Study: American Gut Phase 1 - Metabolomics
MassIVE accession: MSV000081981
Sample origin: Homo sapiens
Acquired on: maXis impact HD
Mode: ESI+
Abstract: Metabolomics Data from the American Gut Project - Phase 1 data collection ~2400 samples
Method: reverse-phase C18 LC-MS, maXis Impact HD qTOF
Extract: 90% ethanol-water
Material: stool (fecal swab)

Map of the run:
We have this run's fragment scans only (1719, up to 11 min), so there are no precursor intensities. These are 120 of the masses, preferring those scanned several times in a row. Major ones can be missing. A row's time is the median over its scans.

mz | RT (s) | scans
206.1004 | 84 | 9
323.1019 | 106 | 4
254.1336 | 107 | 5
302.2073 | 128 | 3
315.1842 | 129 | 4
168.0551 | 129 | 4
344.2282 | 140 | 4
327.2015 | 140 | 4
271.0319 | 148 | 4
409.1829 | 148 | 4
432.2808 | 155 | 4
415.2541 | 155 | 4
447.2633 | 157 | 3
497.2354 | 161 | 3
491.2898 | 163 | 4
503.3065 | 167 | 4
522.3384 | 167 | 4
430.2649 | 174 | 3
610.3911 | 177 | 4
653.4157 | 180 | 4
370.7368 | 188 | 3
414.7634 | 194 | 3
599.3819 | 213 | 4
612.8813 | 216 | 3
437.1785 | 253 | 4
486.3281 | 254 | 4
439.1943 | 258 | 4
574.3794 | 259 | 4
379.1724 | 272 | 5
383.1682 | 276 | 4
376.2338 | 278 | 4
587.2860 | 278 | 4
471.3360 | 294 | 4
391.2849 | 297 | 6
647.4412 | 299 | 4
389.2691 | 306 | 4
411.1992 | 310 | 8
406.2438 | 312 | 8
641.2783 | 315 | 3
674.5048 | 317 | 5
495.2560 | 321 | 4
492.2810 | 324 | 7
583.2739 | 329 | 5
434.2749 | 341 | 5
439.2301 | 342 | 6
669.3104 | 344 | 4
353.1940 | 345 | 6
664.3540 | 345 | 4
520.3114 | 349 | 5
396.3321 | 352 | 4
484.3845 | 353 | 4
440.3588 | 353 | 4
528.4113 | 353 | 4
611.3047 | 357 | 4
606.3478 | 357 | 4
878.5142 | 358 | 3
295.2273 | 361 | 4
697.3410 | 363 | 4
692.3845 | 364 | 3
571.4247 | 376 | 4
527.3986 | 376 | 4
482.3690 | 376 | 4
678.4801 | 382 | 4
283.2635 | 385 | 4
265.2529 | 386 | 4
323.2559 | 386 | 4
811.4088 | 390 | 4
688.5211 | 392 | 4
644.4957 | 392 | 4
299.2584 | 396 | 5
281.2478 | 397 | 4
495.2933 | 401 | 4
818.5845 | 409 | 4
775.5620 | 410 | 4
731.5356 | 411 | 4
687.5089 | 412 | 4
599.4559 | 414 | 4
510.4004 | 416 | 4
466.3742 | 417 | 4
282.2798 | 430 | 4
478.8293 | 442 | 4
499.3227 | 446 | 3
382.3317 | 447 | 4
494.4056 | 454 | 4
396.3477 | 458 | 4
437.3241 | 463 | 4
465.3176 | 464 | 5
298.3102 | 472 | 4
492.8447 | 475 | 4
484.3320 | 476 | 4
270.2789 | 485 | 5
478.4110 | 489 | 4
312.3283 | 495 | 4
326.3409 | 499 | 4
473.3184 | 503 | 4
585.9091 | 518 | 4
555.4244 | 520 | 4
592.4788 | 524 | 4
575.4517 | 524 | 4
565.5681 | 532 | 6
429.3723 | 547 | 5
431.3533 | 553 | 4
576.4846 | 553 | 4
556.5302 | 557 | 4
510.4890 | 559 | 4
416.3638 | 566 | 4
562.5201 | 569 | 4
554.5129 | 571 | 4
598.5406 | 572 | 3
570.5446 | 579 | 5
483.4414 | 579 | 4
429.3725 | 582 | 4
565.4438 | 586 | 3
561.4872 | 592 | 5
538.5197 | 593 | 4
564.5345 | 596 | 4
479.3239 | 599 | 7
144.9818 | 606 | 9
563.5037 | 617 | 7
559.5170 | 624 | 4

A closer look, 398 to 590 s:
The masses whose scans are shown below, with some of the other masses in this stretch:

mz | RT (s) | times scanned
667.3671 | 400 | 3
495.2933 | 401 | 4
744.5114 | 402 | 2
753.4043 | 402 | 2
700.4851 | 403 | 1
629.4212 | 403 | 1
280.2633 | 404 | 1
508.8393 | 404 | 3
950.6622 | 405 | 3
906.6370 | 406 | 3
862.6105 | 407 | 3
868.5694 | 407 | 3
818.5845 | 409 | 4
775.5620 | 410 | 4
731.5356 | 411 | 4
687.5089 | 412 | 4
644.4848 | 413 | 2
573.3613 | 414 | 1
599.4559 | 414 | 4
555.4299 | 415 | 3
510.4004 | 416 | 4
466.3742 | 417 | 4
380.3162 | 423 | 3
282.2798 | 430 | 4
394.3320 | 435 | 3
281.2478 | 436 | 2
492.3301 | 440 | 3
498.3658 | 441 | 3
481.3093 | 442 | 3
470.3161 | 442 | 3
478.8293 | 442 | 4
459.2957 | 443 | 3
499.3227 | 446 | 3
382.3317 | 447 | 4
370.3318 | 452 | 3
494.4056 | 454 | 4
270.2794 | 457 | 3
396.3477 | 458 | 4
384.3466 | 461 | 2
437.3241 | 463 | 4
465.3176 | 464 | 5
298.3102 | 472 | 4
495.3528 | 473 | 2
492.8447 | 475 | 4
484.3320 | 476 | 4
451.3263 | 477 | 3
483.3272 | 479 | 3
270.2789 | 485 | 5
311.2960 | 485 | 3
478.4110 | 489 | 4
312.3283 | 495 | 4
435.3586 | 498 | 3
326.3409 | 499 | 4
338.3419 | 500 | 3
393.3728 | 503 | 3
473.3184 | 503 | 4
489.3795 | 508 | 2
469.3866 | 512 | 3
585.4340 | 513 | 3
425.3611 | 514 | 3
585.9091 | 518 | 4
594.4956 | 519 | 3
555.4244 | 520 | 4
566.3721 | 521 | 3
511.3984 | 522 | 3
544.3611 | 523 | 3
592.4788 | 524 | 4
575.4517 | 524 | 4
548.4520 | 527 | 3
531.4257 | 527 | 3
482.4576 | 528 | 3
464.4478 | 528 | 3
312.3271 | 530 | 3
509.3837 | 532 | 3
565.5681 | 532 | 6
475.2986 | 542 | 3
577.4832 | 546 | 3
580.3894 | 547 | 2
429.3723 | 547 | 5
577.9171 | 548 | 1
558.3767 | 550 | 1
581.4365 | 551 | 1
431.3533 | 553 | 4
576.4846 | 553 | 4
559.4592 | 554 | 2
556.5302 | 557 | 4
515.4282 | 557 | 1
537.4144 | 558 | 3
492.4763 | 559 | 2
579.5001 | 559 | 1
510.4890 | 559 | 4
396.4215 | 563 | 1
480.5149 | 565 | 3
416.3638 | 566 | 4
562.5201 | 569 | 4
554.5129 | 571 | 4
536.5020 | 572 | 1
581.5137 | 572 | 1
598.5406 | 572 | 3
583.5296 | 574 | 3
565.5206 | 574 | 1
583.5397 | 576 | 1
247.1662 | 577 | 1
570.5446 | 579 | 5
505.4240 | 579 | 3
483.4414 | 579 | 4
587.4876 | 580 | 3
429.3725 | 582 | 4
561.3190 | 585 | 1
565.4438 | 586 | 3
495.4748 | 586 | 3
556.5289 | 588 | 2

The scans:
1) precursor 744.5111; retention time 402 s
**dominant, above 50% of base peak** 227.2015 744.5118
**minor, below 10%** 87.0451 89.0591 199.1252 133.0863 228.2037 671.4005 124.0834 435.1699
Ion formula probably C36H74NO14+. Estimated probability 0.58.
Fragment ions:
  89.0591 C4H9O2+
  227.2015 C14H27O2+
  435.1699 C15H31O14+
  744.5118 precursor

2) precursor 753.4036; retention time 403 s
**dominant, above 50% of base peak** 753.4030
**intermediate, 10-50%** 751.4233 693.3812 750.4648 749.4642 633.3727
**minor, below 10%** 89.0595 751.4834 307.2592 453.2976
Mass differences fit C2H4O2 to 693.3812. By mass alone: 89.0595 C4H9O2+. Possible markers: 89.0595 (polyethylene glycol unit). Formula: undetermined. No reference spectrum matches.

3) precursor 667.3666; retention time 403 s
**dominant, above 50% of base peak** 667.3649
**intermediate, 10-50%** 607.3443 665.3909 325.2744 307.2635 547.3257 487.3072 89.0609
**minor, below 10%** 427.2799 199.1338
Mass differences fit C2H4O2 to 607.3443. Formula: undetermined. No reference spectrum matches.

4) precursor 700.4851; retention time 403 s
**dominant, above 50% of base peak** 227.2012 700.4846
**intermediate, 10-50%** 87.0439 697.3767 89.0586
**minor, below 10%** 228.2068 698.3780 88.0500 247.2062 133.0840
[M+NH4]+ of C34H66O13; probably CCCCCCCCCCCC(=O)OCCOCCOCCOCCOCCOCCOCCOCCOCCOCCOC(C)=O or a near isomer. Estimated probability 0.75.
Fragment ions:
  87.0439 C4H7O2+
  89.0586 C4H9O2+
  227.2012 C14H27O2+
  247.2062 C17H27O+
  700.4846 precursor

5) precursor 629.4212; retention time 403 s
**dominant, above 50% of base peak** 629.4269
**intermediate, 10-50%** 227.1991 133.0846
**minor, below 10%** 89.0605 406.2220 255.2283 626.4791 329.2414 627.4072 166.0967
Ion formula probably C34H61O10+. This scan alone may not settle the call.

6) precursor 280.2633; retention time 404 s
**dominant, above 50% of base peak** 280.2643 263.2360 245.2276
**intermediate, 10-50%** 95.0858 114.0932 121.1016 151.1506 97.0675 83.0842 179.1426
Tentatively the lipid FA 18:2 amide (C18H33NO, [M+H]+).

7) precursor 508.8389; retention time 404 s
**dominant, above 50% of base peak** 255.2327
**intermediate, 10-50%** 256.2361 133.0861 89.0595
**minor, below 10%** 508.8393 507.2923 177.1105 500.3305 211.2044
By mass alone: 89.0595 C4H9O2+. Formula: undetermined. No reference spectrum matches.

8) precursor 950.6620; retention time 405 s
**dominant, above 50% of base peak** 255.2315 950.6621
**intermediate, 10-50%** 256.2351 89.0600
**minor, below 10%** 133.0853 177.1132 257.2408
[M+NH4]+ of C46H92O18; probably CCCCCCCCCCCCCC(=O)OCCOCCOCCOCCOCCOCCOCCOCCOCCOCCOCCOCCOCCOCCOCCOCCO or a near isomer. Estimated probability 0.73. Class: Fatty Acyls.
Fragment ions:
  89.0600 C4H9O2+
  255.2315 C16H31O2+
  950.6621 precursor

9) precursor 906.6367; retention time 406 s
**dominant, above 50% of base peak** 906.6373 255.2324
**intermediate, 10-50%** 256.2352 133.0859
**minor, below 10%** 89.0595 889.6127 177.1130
[M+NH4]+ of C44H88O17; probably CCCCCCCCCCCCCC(=O)OCCOCCOCCOCCOCCOCCOCCOCCOCCOCCOCCOCCOCCOCCOCCO or a near isomer. Estimated probability 0.78.
Fragment ions:
  89.0595 C4H9O2+
  255.2324 C16H31O2+
  889.6127 C44H89O17+ loss of NH3
  906.6373 precursor

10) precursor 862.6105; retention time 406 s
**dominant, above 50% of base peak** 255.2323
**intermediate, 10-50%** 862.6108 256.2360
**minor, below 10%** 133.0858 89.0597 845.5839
[M+NH4]+ of C42H84O16; probably CCCCCCCCCCCCCC(=O)OCCOCCOCCOCCOCCOCCOCCOCCOCCOCCOCCOCCOCCOCCO or a near isomer. Estimated probability 0.78.
Fragment ions:
  89.0597 C4H9O2+
  255.2323 C16H31O2+
  862.6108 precursor

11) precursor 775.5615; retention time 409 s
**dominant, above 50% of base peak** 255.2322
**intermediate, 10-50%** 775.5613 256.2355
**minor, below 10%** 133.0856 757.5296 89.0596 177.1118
Ion formula probably C39H81O14+. What was isolated is the M+2 isotope of that ion. Estimated probability 0.64.

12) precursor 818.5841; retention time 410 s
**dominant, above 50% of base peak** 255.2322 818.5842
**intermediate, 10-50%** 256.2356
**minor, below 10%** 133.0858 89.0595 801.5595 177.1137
[M+NH4]+ of C40H80O15; probably CCCCCCCCCCCCCC(=O)OCCOCCOCCOCCOCCOCCOCCOCCOCCOCCOCCOCCOCCO or a near isomer. Estimated probability 0.78.
Fragment ions:
  89.0595 C4H9O2+
  255.2322 C16H31O2+
  801.5595 C40H81O15+ loss of NH3
  818.5842 precursor

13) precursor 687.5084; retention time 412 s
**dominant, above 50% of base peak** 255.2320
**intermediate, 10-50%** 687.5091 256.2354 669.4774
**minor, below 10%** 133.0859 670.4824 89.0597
C35H73O12+; most likely C35H72O12 as [M+H]+. No structure assigned. Estimated probability 0.71. Class: Organooxygen compounds. What was isolated is the M+2 isotope of that ion.

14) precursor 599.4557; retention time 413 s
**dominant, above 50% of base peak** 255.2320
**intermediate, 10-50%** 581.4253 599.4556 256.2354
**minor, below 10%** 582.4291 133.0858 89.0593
Ion formula probably C31H65O10+. What was isolated is the M+2 isotope of that ion. Estimated probability 0.66.

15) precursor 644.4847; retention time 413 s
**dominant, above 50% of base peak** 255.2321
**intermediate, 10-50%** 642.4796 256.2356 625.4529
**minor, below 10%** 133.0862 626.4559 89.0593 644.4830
Ion formula probably C34H71KNO7+. This ion alone may not settle the call. Estimated probability 0.74.
Fragment ions:
  255.2321 C16H31O2+

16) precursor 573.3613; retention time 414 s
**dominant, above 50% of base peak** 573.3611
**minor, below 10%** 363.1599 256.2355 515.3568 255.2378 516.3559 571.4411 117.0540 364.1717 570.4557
The ion is C28H54NaO10+. This scan alone may not settle the call.

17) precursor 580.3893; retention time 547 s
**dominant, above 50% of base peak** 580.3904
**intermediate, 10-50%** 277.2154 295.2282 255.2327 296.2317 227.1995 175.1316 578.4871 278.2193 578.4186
Formula: undetermined. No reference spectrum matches.

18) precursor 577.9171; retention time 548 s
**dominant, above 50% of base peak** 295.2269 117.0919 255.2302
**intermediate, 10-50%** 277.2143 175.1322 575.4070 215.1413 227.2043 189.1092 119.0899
Formula: undetermined. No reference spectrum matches.

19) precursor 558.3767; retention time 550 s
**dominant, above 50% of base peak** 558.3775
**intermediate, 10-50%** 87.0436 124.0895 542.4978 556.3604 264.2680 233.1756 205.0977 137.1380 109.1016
By mass alone: 109.1016 C8H13+, 87.0436 C4H7O2+. Formula: undetermined. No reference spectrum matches.

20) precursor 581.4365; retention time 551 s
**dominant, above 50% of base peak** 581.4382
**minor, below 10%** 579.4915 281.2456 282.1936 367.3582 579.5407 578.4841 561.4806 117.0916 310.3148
Ion formula probably C32H62NaO7+. This ion alone may not settle the call.

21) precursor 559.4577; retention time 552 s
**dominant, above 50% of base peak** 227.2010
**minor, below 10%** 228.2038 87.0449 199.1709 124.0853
The ion is C32H63O7+. This scan alone may not settle the call. Estimated probability 0.96.
Fragment ions:
  87.0449 C4H7O2+
  227.2010 C14H27O2+

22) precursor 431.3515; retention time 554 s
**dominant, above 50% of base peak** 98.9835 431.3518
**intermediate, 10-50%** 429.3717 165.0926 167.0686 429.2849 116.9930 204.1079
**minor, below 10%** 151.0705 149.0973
Ion formula probably C28H47O3+. This scan alone may not settle the call. Some main peaks are unassigned, so the spectrum may be mixed.

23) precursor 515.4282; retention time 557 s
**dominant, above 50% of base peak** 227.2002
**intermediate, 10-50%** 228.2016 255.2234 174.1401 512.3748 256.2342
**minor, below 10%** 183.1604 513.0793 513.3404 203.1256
Ion formula probably C30H59O6+. This scan alone may not settle the call. Estimated probability 0.90.
Possible structures for C30H58O6 [M+H]+ (probability):
  2-[2-(2-dodecanoyloxyethoxy)ethoxy]ethyl dodecanoate, CCCCCCCCCCCC(=O)OCCOCCOCCOC(=O)CCCCCCCCCCC: 11%
  other: 89%
Fragment ions:
  174.1401 C13H18+•
  227.2002 C14H27O2+

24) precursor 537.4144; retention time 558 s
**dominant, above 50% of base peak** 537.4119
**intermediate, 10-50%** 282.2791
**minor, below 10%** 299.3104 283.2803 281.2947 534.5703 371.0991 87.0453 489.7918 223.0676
Ion formula probably C30H58NaO6+. This ion alone may not settle the call.

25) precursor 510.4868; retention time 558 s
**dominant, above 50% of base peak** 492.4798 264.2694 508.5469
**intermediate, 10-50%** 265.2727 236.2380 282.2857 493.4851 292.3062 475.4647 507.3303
The ion is C32H64NO3+.

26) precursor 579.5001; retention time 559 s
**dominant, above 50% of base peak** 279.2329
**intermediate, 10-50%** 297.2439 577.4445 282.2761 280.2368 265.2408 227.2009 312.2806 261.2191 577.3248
Ion formula probably C36H67O5+. This scan alone may not settle the call. Some main peaks are unassigned, so the spectrum may be mixed.

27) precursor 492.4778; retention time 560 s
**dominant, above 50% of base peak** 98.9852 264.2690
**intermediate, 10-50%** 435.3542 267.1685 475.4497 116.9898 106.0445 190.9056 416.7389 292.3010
Ion formula probably C32H62NO2+. Some main peaks are unassigned, so the spectrum may be mixed.

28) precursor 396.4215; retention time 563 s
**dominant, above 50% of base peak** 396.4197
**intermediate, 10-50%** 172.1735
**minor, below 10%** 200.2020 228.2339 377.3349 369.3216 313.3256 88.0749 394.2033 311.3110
Ion formula probably C26H54NO+. This scan alone may not settle the call.

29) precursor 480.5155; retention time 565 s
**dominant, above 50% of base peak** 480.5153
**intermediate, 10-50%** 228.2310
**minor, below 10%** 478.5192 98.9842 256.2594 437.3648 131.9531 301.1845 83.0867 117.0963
Ion formula probably C32H66NO+. This scan alone may not settle the call.

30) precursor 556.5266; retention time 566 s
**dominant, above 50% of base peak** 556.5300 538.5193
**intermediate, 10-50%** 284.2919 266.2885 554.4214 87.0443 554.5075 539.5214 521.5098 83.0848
The ion is C34H70NO4+. This scan alone may not settle the call.

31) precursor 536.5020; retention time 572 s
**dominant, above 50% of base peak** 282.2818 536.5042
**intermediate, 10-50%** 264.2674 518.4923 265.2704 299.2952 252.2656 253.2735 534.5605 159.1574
The ion is C34H66NO3+.

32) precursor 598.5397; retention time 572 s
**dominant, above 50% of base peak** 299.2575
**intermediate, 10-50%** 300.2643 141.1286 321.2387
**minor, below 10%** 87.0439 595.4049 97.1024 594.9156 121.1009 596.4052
C36H72NO5+; most likely C36H68O5 as [M+NH4]+. No structure assigned. Estimated probability 0.90.
Fragment ions:
  87.0439 C4H7O2+
  121.1009 C9H13+
  299.2575 C18H35O3+

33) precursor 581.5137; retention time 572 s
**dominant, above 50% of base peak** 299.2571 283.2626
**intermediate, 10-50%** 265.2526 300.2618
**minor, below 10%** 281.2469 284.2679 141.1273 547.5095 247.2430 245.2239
Comes out with scan 32, and together they fit one molecule, C36H68O5, as [M+NH4]+ there and [M+H]+ here. So this ion is probably C36H69O5+.
Fragment ions:
  141.1273 C9H17O+
  247.2430 C18H31+
  265.2526 C18H33O+
  281.2469 C18H33O2+
  283.2626 C18H35O2+
  299.2571 C18H35O3+

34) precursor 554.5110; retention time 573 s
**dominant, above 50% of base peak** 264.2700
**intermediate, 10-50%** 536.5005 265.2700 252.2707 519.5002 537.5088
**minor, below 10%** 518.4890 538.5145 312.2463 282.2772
The ion is C34H68NO4+. This scan alone may not settle the call.

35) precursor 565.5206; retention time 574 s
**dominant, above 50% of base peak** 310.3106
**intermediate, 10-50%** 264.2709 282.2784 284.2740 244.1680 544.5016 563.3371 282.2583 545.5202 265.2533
The ion is C36H69O4+. This scan alone may not settle the call. Some main peaks are unassigned, so the spectrum may be mixed.

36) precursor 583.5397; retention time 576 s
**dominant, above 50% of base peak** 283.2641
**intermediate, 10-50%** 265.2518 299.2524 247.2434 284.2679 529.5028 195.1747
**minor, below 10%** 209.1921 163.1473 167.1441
By mass alone: 163.1473 C12H19+. Formula candidates: C35H71N2O4+, score 0.30. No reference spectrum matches.

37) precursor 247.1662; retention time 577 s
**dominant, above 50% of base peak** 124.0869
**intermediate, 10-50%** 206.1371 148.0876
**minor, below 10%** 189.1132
Ion formula probably C12H19N6+. This scan alone may not settle the call. Estimated probability 0.90.
Fragment ions:
  124.0869 C6H10N3+ loss of C6H9N3
  189.1132 C10H13N4+ loss of C2H6N2

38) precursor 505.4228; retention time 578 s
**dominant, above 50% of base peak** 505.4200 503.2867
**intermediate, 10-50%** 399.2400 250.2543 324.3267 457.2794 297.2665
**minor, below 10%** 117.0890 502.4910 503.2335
The ion is C30H58NaO4+. This ion alone may not settle the call. Some main peaks are unassigned, so the spectrum may be mixed.

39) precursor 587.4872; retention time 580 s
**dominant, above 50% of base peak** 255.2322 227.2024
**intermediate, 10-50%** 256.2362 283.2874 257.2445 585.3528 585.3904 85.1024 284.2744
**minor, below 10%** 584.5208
Ion formula probably C34H67O7+.

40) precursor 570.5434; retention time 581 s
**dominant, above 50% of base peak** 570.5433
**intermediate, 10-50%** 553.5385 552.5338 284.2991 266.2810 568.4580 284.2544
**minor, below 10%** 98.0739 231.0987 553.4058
The ion is C35H72NO4+. This scan alone may not settle the call.

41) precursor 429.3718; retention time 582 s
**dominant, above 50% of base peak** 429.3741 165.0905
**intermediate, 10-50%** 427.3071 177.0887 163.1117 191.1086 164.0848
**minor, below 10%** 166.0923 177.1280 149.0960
The ion is C29H49O2+.

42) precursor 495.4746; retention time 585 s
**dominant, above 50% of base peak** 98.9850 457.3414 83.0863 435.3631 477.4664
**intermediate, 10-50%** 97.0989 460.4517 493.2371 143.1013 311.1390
Ion formula probably C32H63O3+. This scan alone may not settle the call.

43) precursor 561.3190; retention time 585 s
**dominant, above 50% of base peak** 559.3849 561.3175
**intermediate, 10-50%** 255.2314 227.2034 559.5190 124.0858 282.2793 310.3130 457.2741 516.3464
By mass alone: 124.0858 C6H10N3+. Formula: undetermined. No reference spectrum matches.

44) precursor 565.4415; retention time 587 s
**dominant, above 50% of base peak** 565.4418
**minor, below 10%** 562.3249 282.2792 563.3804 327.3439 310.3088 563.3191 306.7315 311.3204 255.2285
Ion formula probably C32H62NaO6+. This ion alone may not settle the call.

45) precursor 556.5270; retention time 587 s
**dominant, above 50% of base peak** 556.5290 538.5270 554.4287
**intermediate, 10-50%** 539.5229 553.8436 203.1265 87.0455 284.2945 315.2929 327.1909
The ion is C34H70NO4+. This scan alone may not settle the call.

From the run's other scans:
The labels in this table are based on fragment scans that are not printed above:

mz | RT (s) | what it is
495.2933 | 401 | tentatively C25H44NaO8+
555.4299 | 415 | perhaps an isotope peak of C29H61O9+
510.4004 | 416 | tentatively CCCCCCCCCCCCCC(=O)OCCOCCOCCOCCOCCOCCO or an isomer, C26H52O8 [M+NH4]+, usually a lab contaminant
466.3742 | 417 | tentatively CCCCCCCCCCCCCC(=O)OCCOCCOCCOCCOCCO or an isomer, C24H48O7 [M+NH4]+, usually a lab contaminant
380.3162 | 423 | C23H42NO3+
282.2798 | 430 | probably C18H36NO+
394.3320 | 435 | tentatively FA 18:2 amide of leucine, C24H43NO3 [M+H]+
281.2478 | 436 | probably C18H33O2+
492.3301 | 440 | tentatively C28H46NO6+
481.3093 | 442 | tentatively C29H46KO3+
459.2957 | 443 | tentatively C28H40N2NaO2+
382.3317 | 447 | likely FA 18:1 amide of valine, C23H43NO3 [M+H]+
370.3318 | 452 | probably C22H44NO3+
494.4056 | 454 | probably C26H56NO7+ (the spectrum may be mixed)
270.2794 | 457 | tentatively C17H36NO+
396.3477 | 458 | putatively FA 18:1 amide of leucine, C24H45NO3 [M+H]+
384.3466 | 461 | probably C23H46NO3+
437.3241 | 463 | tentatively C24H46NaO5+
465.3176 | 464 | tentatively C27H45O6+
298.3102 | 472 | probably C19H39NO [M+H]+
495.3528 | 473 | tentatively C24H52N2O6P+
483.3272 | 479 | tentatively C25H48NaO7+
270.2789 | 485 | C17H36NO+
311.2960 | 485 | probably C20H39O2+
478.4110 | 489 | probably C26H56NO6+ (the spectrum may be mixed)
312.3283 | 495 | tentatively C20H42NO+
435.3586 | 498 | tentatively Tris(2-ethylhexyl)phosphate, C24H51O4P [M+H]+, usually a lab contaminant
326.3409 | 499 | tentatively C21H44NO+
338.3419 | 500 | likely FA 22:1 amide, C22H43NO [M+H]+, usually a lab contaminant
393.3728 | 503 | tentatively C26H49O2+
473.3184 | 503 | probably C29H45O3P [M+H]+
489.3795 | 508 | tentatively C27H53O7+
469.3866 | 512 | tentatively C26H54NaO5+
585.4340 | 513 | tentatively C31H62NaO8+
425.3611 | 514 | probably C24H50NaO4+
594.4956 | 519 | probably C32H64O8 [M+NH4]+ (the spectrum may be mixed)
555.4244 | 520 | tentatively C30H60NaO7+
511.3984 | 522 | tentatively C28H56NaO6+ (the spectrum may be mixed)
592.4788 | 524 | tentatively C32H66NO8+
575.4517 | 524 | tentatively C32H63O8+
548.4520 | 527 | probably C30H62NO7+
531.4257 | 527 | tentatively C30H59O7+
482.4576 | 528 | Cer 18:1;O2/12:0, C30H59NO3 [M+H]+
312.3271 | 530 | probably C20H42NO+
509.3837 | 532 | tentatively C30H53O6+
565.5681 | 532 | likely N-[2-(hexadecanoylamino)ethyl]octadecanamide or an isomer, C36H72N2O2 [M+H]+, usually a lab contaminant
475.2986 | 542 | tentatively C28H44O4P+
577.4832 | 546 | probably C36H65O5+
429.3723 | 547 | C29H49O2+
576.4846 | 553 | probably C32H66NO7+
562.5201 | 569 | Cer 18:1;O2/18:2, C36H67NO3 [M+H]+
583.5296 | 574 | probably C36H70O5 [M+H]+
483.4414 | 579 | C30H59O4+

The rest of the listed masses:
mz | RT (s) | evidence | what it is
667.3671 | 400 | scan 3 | unknown
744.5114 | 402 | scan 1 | tentatively C36H74NO14+
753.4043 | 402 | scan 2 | unknown
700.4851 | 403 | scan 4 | likely CCCCCCCCCCCC(=O)OCCOCCOCCOCCOCCOCCOCCOCCOCCOCCOC(C)=O or an isomer, C34H66O13 [M+NH4]+, usually a lab contaminant
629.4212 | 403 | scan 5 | tentatively C34H61O10+
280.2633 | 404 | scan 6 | tentatively FA 18:2 amide, C18H33NO [M+H]+
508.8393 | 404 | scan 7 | unknown
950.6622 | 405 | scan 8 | likely CCCCCCCCCCCCCC(=O)OCCOCCOCCOCCOCCOCCOCCOCCOCCOCCOCCOCCOCCOCCOCCOCCO or an isomer, C46H92O18 [M+NH4]+, usually a lab contaminant
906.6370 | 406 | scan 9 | likely CCCCCCCCCCCCCC(=O)OCCOCCOCCOCCOCCOCCOCCOCCOCCOCCOCCOCCOCCOCCOCCO or an isomer, C44H88O17 [M+NH4]+, usually a lab contaminant
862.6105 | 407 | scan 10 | likely CCCCCCCCCCCCCC(=O)OCCOCCOCCOCCOCCOCCOCCOCCOCCOCCOCCOCCOCCOCCO or an isomer, C42H84O16 [M+NH4]+, usually a lab contaminant
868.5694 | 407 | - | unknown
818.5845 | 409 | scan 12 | likely CCCCCCCCCCCCCC(=O)OCCOCCOCCOCCOCCOCCOCCOCCOCCOCCOCCOCCOCCO or an isomer, C40H80O15 [M+NH4]+, usually a lab contaminant
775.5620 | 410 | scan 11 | perhaps an isotope peak of C39H81O14+
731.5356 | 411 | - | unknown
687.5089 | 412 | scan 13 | perhaps an isotope peak of C35H73O12+
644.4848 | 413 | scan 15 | tentatively C34H71KNO7+
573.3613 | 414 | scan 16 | probably C28H54NaO10+
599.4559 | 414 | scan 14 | perhaps an isotope peak of C31H65O10+
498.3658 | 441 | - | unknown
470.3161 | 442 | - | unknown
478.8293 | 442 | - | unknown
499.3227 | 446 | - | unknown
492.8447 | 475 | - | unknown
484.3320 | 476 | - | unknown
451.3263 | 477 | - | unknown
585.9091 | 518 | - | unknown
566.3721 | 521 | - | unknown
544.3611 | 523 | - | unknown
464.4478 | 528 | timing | probably [M+H-H2O]+ of the molecule that gives 482.4576 (Cer 18:1;O2/12:0)
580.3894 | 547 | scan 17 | unknown
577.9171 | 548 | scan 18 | unknown
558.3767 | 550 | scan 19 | unknown
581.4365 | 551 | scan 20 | tentatively C32H62NaO7+
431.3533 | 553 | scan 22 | tentatively C28H47O3+ (the spectrum may be mixed)
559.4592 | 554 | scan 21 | probably C32H63O7+
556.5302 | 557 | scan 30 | probably C34H70NO4+
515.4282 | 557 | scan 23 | tentatively C30H59O6+
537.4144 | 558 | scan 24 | tentatively C30H58NaO6+
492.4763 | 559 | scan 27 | tentatively C32H62NO2+ (the spectrum may be mixed)
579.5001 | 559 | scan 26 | tentatively C36H67O5+ (the spectrum may be mixed)
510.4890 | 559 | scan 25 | probably C32H64NO3+
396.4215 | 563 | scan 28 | tentatively C26H54NO+
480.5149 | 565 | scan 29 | tentatively C32H66NO+
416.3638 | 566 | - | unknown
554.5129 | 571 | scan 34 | probably C34H68NO4+
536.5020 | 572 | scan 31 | probably C34H66NO3+
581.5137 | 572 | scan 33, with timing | probably [M+H]+ of the molecule that gives 598.5406 (C36H68O5)
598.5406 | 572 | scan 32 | probably C36H68O5 [M+NH4]+
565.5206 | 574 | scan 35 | probably C36H69O4+ (the spectrum may be mixed)
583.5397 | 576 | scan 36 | unknown
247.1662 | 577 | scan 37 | tentatively C12H19N6+
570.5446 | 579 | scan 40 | probably C35H72NO4+
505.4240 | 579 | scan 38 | probably C30H58NaO4+ (the spectrum may be mixed)
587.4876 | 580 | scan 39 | tentatively C34H67O7+
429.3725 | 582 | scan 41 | probably C29H49O2+
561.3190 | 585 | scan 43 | unknown
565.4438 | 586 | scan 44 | tentatively C32H62NaO6+
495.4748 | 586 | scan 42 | tentatively C32H63O3+
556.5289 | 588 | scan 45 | probably C34H70NO4+

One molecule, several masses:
- At 528 s, 2 masses probably come from one molecule, Cer 18:1;O2/12:0 (C30H59NO3): 482.4576 [M+H]+ and 464.4478 [M+H-H2O]+.
- At 572 s, 2 masses probably come from one molecule, C36H68O5: 598.5406 [M+NH4]+ and 581.5137 [M+H]+.